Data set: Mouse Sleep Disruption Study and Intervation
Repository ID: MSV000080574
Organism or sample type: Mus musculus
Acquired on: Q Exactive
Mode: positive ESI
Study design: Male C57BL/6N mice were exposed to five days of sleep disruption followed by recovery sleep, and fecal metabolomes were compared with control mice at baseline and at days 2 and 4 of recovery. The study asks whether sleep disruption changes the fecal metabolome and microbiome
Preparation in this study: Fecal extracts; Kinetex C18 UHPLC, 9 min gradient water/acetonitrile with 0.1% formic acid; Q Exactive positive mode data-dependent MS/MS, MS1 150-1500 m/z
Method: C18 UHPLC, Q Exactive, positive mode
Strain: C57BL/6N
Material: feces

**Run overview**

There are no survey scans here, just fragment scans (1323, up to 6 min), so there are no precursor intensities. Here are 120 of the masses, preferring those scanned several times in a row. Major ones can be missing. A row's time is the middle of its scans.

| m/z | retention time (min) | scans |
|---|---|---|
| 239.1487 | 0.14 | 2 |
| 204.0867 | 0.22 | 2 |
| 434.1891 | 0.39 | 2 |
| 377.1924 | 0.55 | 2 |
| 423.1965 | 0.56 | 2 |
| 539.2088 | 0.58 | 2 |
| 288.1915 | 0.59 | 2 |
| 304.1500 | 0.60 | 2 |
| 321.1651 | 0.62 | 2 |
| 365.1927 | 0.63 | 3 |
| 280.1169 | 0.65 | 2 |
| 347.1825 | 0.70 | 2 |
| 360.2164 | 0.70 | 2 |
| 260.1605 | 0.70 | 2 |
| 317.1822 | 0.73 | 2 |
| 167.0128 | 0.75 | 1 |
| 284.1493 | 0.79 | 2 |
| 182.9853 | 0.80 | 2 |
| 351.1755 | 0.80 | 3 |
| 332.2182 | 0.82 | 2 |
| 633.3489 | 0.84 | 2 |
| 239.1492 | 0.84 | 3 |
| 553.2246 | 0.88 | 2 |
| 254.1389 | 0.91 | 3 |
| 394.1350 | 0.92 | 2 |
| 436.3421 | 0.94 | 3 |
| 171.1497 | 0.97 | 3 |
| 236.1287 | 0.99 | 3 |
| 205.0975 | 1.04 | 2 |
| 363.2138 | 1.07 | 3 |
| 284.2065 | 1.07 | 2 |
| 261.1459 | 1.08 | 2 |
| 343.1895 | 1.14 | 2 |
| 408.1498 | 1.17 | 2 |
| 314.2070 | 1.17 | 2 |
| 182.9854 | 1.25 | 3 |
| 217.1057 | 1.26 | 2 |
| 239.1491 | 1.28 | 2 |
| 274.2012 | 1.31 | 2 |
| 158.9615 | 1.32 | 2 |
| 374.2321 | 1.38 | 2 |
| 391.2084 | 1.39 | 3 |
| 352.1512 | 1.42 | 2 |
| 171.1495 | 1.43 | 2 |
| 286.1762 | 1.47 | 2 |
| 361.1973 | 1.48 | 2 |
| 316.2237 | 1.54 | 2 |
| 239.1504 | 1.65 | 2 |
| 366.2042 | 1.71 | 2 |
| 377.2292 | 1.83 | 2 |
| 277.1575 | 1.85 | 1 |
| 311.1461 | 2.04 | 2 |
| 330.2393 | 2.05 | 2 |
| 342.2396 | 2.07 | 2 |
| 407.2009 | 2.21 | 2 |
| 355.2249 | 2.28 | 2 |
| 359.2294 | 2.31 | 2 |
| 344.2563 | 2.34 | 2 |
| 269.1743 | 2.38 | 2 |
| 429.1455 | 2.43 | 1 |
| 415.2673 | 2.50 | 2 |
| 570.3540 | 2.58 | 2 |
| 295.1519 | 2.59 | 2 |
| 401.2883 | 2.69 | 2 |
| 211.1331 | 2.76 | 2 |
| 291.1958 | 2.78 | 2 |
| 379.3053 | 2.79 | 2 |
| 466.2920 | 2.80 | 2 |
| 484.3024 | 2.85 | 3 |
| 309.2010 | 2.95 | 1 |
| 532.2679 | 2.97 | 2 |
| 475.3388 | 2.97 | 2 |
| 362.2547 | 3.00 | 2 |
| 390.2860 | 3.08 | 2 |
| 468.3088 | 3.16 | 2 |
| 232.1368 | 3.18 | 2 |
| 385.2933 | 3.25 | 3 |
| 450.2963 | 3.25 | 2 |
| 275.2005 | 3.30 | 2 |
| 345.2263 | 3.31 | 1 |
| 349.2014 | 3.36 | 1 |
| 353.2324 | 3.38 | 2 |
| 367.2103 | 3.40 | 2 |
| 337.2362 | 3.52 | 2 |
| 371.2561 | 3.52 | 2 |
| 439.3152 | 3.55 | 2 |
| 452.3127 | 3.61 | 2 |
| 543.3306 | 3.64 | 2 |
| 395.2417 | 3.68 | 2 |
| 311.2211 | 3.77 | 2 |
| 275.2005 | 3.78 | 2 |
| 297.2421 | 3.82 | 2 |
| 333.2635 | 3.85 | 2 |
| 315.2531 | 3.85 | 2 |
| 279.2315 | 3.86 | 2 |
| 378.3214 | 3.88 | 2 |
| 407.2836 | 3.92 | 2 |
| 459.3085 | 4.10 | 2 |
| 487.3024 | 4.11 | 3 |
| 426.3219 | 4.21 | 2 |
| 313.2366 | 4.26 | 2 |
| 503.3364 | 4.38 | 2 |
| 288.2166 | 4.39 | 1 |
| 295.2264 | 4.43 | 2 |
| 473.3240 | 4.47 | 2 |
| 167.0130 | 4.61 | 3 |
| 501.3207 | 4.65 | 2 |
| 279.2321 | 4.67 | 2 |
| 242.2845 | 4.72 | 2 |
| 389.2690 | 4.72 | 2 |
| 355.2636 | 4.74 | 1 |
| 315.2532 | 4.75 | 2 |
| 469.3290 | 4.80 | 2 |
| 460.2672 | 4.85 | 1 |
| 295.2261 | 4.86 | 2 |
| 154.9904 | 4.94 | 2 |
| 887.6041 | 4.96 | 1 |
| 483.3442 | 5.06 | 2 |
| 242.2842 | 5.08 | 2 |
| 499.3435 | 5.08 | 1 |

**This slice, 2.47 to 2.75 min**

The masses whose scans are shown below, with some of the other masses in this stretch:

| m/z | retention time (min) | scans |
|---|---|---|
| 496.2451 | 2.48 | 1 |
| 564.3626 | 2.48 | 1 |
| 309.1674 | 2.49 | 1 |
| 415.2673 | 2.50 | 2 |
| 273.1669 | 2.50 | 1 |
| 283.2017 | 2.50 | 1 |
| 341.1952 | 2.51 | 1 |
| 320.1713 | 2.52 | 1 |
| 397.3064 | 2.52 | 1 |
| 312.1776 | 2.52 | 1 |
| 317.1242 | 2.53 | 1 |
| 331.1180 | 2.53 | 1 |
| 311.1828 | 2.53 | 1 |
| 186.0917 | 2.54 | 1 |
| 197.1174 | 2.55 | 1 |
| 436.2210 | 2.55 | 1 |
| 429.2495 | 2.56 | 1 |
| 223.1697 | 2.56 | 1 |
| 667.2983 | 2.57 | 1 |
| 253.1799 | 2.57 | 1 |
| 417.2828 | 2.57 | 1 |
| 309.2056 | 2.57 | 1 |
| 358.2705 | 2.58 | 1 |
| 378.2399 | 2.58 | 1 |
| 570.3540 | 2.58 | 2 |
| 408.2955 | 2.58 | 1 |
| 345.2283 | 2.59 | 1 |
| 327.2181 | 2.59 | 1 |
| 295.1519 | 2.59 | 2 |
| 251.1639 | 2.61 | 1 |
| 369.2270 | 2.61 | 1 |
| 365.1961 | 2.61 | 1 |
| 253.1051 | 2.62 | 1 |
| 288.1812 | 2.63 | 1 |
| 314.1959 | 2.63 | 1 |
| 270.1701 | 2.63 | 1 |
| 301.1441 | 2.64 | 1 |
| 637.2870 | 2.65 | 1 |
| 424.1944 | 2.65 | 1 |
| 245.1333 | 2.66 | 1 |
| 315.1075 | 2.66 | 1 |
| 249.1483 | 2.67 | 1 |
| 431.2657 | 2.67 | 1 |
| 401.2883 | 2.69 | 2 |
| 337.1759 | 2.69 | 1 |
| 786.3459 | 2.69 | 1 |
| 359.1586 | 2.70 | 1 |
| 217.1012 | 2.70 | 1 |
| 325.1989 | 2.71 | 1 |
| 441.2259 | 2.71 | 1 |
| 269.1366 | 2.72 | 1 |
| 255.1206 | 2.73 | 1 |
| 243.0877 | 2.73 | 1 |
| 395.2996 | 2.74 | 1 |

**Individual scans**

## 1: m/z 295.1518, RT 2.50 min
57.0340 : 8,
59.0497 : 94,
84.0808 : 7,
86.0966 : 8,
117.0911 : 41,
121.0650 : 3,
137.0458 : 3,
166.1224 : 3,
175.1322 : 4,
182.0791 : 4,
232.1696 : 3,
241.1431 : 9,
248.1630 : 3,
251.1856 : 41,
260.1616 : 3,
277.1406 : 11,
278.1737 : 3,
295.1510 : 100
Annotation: The ion is C14H24NaO5+. Another ion of the same compound would help confirm this. Confidence 0.95.
Peaks: 295.1510: precursor; 277.1406: C14H22NaO4+ (loss of H2O); 241.1431: C13H21O4+ (loss of CH3NaO); 175.1322: C9H19O3+ (loss of C5H5NaO2); 117.0911: C6H13O2+ (loss of C8H11NaO3); 59.0497: C3H7O+; 57.0340: C3H5O+

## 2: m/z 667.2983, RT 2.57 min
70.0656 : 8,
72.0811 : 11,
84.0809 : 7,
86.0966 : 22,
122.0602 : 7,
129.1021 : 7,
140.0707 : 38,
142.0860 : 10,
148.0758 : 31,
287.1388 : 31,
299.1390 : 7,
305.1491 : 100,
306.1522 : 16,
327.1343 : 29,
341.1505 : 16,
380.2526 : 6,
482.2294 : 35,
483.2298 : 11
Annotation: Ion C34H43N4O10+, likely [M+H]+ of C34H42N4O10; structure open. Confidence 0.75.
Peaks: 483.2298: C30H31N2O4+ (loss of C4H12N2O6); 482.2294: C26H32N3O6+ (loss of C8H11NO4); 341.1505: C19H21N2O4+; 327.1343: C18H19N2O4+; 305.1491: C16H21N2O4+; 299.1390: C17H19N2O3+; 287.1388: C16H19N2O3+; 148.0758: C9H10NO+; 142.0860: C7H12NO2+; 140.0707: C7H10NO2+; 129.1021: C6H13N2O+; 122.0602: C7H8NO+; 86.0966: C5H12N+; 84.0809: C5H10N+; 72.0811: C4H10N+; 70.0656: C4H8N+
Ranked candidates for C34H42N4O10 [M+H]+: 7% COC(=O)C1C(=O)c2c([nH]c(CC3NC(=O)C(C)=C3CCO)c2C)C1c1[nH]c(CC2NC(=O)C(C(O)CO)=C2C)c(C)c1CCC(=O)O (in silico); 3% Cc1c(C=O)[nH]c(Cc2[nH]c3c(c2C)C(=O)C(C(=O)O)C3c2[nH]c(CC3NC(=O)C(C(O)CO)C3C)c(C)c2CCC(=O)O)c1CCO (in silico); 90% not listed

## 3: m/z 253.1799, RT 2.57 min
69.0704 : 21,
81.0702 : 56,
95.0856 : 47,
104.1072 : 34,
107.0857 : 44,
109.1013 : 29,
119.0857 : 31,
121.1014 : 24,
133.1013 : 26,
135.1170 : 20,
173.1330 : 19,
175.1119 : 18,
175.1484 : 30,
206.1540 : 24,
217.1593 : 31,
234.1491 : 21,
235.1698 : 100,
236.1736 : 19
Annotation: Ion C15H25O3+, likely [M+H]+ of C15H24O3; structure open. Confidence 0.84.
Peaks: 235.1698: C15H23O2+ (loss of H2O); 217.1593: C15H21O+ (loss of 2 H2O); 175.1484: C13H19+ (loss of C2H6O3); 175.1119: C12H15O+; 173.1330: C13H17+; 135.1170: C10H15+ (loss of C5H10O3); 133.1013: C10H13+ (loss of C5H12O3); 121.1014: C9H13+ (loss of C6H12O3); 119.0857: C9H11+ (loss of C6H14O3); 109.1013: C8H13+ (loss of C7H12O3); 107.0857: C8H11+ (loss of C7H14O3); 95.0856: C7H11+ (loss of C8H14O3); 81.0702: C6H9+ (loss of C9H16O3); 69.0704: C5H9+ (loss of C10H16O3)

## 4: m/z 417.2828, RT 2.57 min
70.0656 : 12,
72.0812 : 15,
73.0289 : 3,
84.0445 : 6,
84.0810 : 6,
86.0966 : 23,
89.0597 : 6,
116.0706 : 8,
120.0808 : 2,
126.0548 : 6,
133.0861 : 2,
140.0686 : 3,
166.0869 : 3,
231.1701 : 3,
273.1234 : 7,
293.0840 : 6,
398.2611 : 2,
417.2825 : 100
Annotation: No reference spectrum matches. Formula: undetermined. By mass alone: 166.0869 C9H12NO2+, 133.0861 C6H13O3+, 120.0808 C8H10N+, 116.0706 C5H10NO2+, 89.0597 C4H9O2+, 86.0966 C5H12N+, 84.0810 C5H10N+, 84.0445 C4H6NO+, 73.0289 C3H5O2+, 72.0812 C4H10N+, 70.0656 C4H8N+. Often a marker: 89.0597 (polyethylene glycol unit), 86.0966 (leucine or isoleucine immonium), 84.0810 (lysine or pipecolate immonium); isomers are possible.

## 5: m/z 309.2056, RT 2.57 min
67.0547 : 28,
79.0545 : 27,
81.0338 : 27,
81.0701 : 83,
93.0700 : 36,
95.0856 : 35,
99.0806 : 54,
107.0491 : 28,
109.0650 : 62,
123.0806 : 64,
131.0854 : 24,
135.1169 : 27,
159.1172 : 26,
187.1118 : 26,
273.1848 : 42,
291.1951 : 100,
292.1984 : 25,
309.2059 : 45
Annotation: The ion is C18H29O4+. Confidence 1.00.
Peaks: 309.2059: precursor; 291.1951: C18H27O3+ (loss of H2O); 273.1848: C18H25O2+ (loss of 2 H2O); 159.1172: C12H15+ (loss of C6H14O4); 135.1169: C10H15+ (loss of C8H14O4); 131.0854: C10H11+ (loss of C8H18O4); 123.0806: C8H11O+ (loss of C10H18O3); 109.0650: C7H9O+; 107.0491: C7H7O+; 99.0806: C6H11O+; 95.0856: C7H11+; 93.0700: C7H9+; 81.0701: C6H9+; 81.0338: C5H5O+; 79.0545: C6H7+; 67.0547: C5H7+

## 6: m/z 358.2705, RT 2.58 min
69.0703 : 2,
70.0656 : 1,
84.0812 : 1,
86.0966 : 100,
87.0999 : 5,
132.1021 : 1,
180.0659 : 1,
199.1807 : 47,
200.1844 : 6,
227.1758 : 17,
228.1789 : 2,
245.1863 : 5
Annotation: Ion C18H36N3O4+, likely [M+H]+ of C18H35N3O4; structure open. Confidence 0.99.
Peaks: 245.1863: C12H25N2O3+ (loss of C6H11NO); 227.1758: C12H23N2O2+ (loss of C6H13NO2); 199.1807: C11H23N2O+ (loss of C7H13NO3); 86.0966: C5H12N+
Ranked candidates for C18H35N3O4 [M+H]+: 15% Leu-leu-leu, CC(C)CC(N)C(=O)NC(CC(C)C)C(=O)NC(CC(C)C)C(=O)O; 4% Ile-Ile-Ile, CCC(C)C(N)C(=O)NC(C(=O)NC(C(=O)O)C(C)CC)C(C)CC; 81% not listed

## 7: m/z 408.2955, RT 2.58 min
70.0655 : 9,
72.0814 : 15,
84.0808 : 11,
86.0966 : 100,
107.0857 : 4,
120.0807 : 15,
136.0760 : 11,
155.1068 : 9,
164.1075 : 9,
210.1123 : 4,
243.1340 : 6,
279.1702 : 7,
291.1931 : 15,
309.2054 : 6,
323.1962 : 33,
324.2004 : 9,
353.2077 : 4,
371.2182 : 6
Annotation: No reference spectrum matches. Formula: undetermined. By mass alone: 164.1075 C10H14NO+, 155.1068 C9H15O2+, 136.0760 C8H10NO+, 120.0807 C8H10N+, 86.0966 C5H12N+, 84.0808 C5H10N+, 72.0814 C4H10N+, 70.0655 C4H8N+. Often a marker: 86.0966 (leucine or isoleucine immonium); isomers are possible.

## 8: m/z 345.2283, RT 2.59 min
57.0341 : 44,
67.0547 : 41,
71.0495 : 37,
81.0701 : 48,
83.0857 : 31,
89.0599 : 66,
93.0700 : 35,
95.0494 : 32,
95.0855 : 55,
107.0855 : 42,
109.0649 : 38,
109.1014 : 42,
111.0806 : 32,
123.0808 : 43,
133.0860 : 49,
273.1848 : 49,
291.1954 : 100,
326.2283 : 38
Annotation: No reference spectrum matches. Formula: undetermined. By mass alone: 123.0808 C8H11O+, 111.0806 C7H11O+, 109.1014 C8H13+, 109.0649 C7H9O+, 107.0855 C8H11+, 95.0855 C7H11+, 95.0494 C6H7O+, 93.0700 C7H9+, 89.0599 C4H9O2+, 83.0857 C6H11+, 81.0701 C6H9+, 71.0495 C4H7O+, 67.0547 C5H7+, 57.0341 C3H5O+. Often a marker: 89.0599 (polyethylene glycol unit); isomers are possible.

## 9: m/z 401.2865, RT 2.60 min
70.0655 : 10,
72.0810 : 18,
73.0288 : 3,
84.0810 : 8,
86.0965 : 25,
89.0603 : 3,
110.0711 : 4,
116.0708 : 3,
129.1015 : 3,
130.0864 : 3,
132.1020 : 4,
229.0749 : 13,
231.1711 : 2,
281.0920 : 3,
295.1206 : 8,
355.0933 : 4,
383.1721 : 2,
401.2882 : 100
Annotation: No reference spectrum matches. Formula: undetermined. By mass alone: 132.1020 C6H14NO2+, 130.0864 C6H12NO2+, 116.0708 C5H10NO2+, 110.0711 C5H8N3+, 89.0603 C4H9O2+, 86.0965 C5H12N+, 84.0810 C5H10N+, 73.0288 C3H5O2+, 72.0810 C4H10N+, 70.0655 C4H8N+. Often a marker: 86.0965 (leucine or isoleucine immonium), 84.0810 (lysine or pipecolate immonium), 70.0655 (proline immonium); isomers are possible.

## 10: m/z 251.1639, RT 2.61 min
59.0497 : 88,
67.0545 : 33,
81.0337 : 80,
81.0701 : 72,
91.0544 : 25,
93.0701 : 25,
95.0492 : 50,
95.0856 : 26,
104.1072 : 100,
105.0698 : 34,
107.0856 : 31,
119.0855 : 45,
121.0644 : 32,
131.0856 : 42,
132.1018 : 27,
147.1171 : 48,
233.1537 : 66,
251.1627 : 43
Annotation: The ion is C15H23O3+. Confidence 1.00.
Peaks: 251.1627: precursor; 233.1537: C15H21O2+ (loss of H2O); 147.1171: C11H15+ (loss of C4H8O3); 131.0856: C10H11+ (loss of C5H12O3); 121.0644: C8H9O+ (loss of C7H14O2); 119.0855: C9H11+ (loss of C6H12O3); 107.0856: C8H11+ (loss of C7H12O3); 105.0698: C8H9+ (loss of C7H14O3); 95.0856: C7H11+ (loss of C8H12O3); 95.0492: C6H7O+ (loss of C9H16O2); 93.0701: C7H9+ (loss of C8H14O3); 91.0544: C7H7+ (loss of C8H16O3); 81.0701: C6H9+ (loss of C9H14O3); 81.0337: C5H5O+ (loss of C10H18O2); 67.0545: C5H7+ (loss of C10H16O3); 59.0497: C3H7O+ (loss of C12H16O2)
Ranked candidates for C15H22O3 [M+H]+: 18% 11-(furan-2-yl)undec-9-enoic acid, O=C(O)CCCCCCCC=CCc1ccco1; 82% not listed

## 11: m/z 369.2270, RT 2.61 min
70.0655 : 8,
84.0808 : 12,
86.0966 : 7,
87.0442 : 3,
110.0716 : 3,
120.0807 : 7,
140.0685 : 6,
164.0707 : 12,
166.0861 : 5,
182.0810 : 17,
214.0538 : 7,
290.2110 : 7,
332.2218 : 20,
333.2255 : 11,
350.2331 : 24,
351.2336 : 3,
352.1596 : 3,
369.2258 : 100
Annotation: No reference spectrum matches. Formula: undetermined. By mass alone: 120.0807 C8H10N+, 87.0442 C4H7O2+, 86.0966 C5H12N+, 84.0808 C5H10N+, 70.0655 C4H8N+. Often a marker: 120.0807 (phenylalanine immonium), 86.0966 (leucine or isoleucine immonium), 84.0808 (lysine or pipecolate immonium); isomers are possible.

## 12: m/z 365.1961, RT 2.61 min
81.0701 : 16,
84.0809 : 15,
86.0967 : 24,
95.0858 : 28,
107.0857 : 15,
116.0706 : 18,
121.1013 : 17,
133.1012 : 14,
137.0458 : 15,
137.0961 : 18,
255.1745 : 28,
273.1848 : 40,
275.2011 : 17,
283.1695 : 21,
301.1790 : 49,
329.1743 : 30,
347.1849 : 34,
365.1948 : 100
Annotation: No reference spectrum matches. Formula: undetermined. Neutral losses: H2O to 347.1849, 2 H2O to 329.1743, CH2O2 + H2O to 301.1790. By mass alone: 133.1012 C10H13+, 121.1013 C9H13+, 116.0706 C5H10NO2+, 107.0857 C8H11+, 95.0858 C7H11+, 86.0967 C5H12N+, 84.0809 C5H10N+, 81.0701 C6H9+. Often a marker: 86.0967 (leucine or isoleucine immonium), 84.0809 (lysine or pipecolate immonium); isomers are possible.

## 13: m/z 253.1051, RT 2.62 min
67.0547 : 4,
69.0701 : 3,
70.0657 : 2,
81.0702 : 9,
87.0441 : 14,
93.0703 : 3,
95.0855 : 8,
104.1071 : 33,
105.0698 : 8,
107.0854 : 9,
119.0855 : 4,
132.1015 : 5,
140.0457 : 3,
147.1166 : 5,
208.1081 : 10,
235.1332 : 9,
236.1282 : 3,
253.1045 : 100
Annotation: Tentative composition C11H18NaO5+. Confidence 0.60.
Peaks: 253.1045: precursor; 119.0855: C9H11+; 107.0854: C8H11+ (loss of C3H7NaO5); 105.0698: C8H9+; 95.0855: C7H11+ (loss of C4H7NaO5); 93.0703: C7H9+ (loss of C4H9NaO5); 87.0441: C4H7O2+ (loss of C7H11NaO3); 81.0702: C6H9+ (loss of C5H9NaO5); 69.0701: C5H9+ (loss of C6H9NaO5); 67.0547: C5H7+ (loss of C6H11NaO5)

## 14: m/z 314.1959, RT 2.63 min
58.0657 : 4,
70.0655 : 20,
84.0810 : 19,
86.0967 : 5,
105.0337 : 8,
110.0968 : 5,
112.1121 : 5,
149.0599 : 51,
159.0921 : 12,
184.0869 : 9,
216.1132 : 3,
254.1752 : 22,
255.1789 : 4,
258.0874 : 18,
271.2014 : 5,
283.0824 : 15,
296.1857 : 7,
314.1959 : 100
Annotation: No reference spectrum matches. Tentative formulas, best first: C16H28NO5+ 0.78. If right, neutral C16H27NO5, [M+H]+. Assuming C16H28NO5+: fragment formulas: 296.1857 C16H26NO4+, 254.1752 C14H24NO3+, 149.0599 C9H9O2+, 112.1121 C7H14N+, 110.0968 C7H12N+, 105.0337 C7H5O+, 86.0967 C5H12N+, 84.0810 C5H10N+, 70.0655 C4H8N+, 58.0657 C3H8N+. Neutral losses: H2O to 296.1857, C2H4O2 to 254.1752.

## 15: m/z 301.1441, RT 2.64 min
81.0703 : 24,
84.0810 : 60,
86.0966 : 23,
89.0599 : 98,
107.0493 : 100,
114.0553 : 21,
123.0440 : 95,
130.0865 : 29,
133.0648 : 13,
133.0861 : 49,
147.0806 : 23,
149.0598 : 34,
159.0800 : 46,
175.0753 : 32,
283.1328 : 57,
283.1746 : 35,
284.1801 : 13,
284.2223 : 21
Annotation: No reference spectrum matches. Formula: undetermined. Neutral losses: H2O to 283.1328. By mass alone: 133.0861 C6H13O3+, 130.0865 C6H12NO2+, 114.0553 C5H8NO2+, 107.0493 C7H7O+, 89.0599 C4H9O2+, 86.0966 C5H12N+, 84.0810 C5H10N+, 81.0703 C6H9+. Often a marker: 133.0861 (polyethylene glycol unit), 89.0599 (polyethylene glycol unit), 86.0966 (leucine or isoleucine immonium); isomers are possible.

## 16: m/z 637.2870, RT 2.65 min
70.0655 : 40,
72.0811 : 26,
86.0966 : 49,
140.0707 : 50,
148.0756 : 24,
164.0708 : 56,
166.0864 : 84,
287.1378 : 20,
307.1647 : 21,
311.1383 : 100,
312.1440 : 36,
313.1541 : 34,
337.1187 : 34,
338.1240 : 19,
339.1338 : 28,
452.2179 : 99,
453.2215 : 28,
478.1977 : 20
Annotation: Tentative composition C33H41N4O9+. Confidence 0.74.
Peaks: 478.1977: C26H28N3O6+ (loss of C7H13NO3); 452.2179: C25H30N3O5+ (loss of C8H11NO4); 339.1338: C19H19N2O4+; 338.1240: C16H20NO7+; 337.1187: C19H17N2O4+; 313.1541: C18H21N2O3+; 311.1383: C18H19N2O3+; 307.1647: C16H23N2O4+; 287.1378: C16H19N2O3+; 166.0864: C9H12NO2+; 164.0708: C9H10NO2+; 148.0756: C9H10NO+; 140.0707: C7H10NO2+; 86.0966: C5H12N+; 72.0811: C4H10N+; 70.0655: C4H8N+

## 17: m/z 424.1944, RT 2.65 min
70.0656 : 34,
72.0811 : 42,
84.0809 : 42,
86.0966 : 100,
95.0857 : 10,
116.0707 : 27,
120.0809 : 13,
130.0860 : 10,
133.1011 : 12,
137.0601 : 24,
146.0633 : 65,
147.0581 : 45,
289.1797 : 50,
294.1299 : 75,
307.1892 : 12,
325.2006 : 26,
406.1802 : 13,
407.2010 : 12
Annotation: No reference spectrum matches. Formula: undetermined. By mass alone: 133.1011 C10H13+, 120.0809 C8H10N+, 116.0707 C5H10NO2+, 95.0857 C7H11+, 86.0966 C5H12N+, 84.0809 C5H10N+, 72.0811 C4H10N+, 70.0656 C4H8N+. Often a marker: 86.0966 (leucine or isoleucine immonium), 84.0809 (lysine or pipecolate immonium), 70.0656 (proline immonium); isomers are possible.

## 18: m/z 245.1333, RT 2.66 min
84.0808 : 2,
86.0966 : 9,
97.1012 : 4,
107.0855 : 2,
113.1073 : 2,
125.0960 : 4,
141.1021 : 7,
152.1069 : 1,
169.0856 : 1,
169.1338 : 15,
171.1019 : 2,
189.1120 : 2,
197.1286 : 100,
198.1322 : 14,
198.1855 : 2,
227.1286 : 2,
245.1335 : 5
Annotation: Tentative composition C19H17+. May be an in-source fragment. Some main peaks are unassigned, so the spectrum may be mixed.

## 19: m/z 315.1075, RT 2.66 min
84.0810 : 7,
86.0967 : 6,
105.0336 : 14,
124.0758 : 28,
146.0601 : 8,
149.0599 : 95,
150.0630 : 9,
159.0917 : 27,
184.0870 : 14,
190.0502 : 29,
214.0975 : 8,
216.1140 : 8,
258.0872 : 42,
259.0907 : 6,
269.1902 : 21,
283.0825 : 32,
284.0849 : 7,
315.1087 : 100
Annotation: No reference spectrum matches. Formula: undetermined. Neutral losses: CH4O to 283.0825. By mass alone: 159.0917 C10H11N2+, 124.0758 C7H10NO+, 86.0967 C5H12N+, 84.0810 C5H10N+. Often a marker: 159.0917 (tryptophan immonium); isomers are possible.

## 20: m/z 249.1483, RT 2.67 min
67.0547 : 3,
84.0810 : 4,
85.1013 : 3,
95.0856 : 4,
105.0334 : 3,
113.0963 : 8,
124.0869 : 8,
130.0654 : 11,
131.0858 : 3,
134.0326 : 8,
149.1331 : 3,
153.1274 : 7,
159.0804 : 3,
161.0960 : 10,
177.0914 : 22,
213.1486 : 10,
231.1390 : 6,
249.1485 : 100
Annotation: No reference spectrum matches. Formula: undetermined. Neutral losses: H2O to 231.1390. By mass alone: 149.1331 C11H17+, 131.0858 C10H11+, 113.0963 C7H13O+, 95.0856 C7H11+, 85.1013 C6H13+, 84.0810 C5H10N+, 67.0547 C5H7+. Often a marker: 84.0810 (lysine or pipecolate immonium); isomers are possible.

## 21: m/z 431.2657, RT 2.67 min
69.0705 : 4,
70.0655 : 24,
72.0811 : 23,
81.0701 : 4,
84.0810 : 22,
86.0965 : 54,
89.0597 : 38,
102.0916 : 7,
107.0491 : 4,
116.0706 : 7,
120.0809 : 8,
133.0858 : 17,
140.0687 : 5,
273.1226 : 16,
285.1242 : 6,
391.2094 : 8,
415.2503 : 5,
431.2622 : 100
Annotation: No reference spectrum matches. Formula: undetermined. By mass alone: 120.0809 C8H10N+, 116.0706 C5H10NO2+, 102.0916 C5H12NO+, 89.0597 C4H9O2+, 86.0965 C5H12N+, 84.0810 C5H10N+, 81.0701 C6H9+, 72.0811 C4H10N+, 70.0655 C4H8N+, 69.0705 C5H9+. Often a marker: 89.0597 (polyethylene glycol unit), 86.0965 (leucine or isoleucine immonium), 84.0810 (lysine or pipecolate immonium); isomers are possible.

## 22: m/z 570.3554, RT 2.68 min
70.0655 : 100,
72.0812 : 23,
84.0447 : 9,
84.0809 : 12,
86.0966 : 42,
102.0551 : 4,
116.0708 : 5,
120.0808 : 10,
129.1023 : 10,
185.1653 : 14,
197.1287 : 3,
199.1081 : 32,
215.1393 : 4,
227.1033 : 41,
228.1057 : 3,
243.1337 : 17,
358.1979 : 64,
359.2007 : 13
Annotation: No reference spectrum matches. Formula: undetermined. By mass alone: 120.0808 C8H10N+, 116.0708 C5H10NO2+, 86.0966 C5H12N+, 84.0809 C5H10N+, 84.0447 C4H6NO+, 72.0812 C4H10N+, 70.0655 C4H8N+. Often a marker: 86.0966 (leucine or isoleucine immonium), 70.0655 (proline immonium); isomers are possible.

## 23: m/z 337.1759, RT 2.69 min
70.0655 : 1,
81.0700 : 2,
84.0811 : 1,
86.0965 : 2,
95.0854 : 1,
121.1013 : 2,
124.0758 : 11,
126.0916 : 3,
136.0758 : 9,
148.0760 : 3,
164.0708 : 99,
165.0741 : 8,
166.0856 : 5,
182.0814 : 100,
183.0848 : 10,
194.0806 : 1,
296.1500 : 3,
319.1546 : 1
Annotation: Ion C17H25N2O5+, likely [M+H]+ of C17H24N2O5; structure open. This scan alone may not settle the call. Confidence 0.81.
Peaks: 182.0814: C9H12NO3+ (loss of C8H13NO2); 166.0856: C9H12NO2+ (loss of C8H13NO3); 164.0708: C9H10NO2+ (loss of C8H15NO3); 136.0758: C8H10NO+; 124.0758: C7H10NO+

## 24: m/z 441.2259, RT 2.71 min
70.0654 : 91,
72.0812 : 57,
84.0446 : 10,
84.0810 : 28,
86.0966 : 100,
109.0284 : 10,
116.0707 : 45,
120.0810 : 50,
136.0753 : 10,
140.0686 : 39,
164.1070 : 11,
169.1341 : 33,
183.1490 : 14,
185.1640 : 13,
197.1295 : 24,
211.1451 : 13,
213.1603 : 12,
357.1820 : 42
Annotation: Ion C21H33N2O8+, likely [M+H]+ of C21H32N2O8; structure open. Confidence 0.93. Class: Carboxylic acids and derivatives.
Peaks: 357.1820: C20H25N2O4+; 213.1603: C11H21N2O2+; 211.1451: C11H19N2O2+; 197.1295: C10H17N2O2+; 183.1490: C10H19N2O+; 169.1341: C9H17N2O+; 164.1070: C10H14NO+; 136.0753: C8H10NO+; 120.0810: C8H10N+; 116.0707: C5H10NO2+; 109.0284: C6H5O2+; 86.0966: C5H12N+; 84.0810: C5H10N+; 84.0446: C4H6NO+; 72.0812: C4H10N+; 70.0654: C4H8N+

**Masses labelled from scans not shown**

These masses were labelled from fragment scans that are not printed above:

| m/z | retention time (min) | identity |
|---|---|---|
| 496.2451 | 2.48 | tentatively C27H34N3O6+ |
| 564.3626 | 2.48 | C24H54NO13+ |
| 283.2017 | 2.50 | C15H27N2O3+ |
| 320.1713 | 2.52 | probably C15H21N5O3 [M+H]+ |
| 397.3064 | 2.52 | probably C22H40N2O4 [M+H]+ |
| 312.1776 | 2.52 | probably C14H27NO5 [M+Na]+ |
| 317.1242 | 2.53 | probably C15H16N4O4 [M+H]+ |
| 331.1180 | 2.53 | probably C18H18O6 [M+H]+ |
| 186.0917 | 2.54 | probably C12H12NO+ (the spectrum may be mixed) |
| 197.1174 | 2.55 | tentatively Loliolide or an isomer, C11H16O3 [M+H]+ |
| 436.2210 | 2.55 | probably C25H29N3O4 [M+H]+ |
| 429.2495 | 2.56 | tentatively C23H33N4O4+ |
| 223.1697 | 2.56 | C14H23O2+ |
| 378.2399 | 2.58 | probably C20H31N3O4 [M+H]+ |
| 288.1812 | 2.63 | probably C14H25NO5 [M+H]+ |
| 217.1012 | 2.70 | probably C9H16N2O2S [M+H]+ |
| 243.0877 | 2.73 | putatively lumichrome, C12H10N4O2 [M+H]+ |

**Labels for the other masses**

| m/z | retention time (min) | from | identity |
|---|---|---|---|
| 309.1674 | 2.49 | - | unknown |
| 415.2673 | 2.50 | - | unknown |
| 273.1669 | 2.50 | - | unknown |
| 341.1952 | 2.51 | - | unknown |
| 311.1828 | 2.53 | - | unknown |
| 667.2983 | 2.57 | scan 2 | probably C34H42N4O10 [M+H]+ |
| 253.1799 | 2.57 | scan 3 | probably C15H24O3 [M+H]+ |
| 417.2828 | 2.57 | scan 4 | unknown |
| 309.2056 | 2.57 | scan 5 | C18H29O4+ |
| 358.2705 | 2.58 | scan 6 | probably C18H35N3O4 [M+H]+ |
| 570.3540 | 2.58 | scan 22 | unknown |
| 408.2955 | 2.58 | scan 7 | unknown |
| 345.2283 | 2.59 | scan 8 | unknown |
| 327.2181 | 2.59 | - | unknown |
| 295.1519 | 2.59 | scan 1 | probably C14H24NaO5+ |
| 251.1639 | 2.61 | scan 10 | C15H23O3+ |
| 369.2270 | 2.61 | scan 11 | unknown |
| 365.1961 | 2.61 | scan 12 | unknown |
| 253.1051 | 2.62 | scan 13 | tentatively C11H18NaO5+ |
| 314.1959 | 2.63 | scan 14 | unknown |
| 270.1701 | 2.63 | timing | probably [M+H-H2O]+ of the molecule that gives 288.1812 (C14H25NO5) |
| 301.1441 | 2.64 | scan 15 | unknown |
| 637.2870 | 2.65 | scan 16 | tentatively C33H41N4O9+ |
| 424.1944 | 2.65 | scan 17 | unknown |
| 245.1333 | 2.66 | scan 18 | tentatively C19H17+ (the spectrum may be mixed) |
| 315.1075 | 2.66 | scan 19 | unknown |
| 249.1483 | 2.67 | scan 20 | unknown |
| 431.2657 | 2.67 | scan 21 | unknown |
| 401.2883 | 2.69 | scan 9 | unknown |
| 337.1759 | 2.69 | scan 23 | probably C17H24N2O5 [M+H]+ |
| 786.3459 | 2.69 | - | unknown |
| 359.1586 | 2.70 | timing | probably [M+Na]+ of the molecule that gives 337.1759 (C17H24N2O5) |
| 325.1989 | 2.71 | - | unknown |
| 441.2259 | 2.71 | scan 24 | probably C21H32N2O8 [M+H]+ |
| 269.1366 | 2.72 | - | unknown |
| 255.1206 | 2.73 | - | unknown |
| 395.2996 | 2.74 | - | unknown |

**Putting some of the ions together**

- At 2.63 min, 2 masses probably come from one molecule, C14H25NO5: 288.1812 [M+H]+ and 270.1701 [M+H-H2O]+.
- At 2.69 min, 2 masses probably come from one molecule, C17H24N2O5: 337.1759 [M+H]+ and 359.1586 [M+Na]+.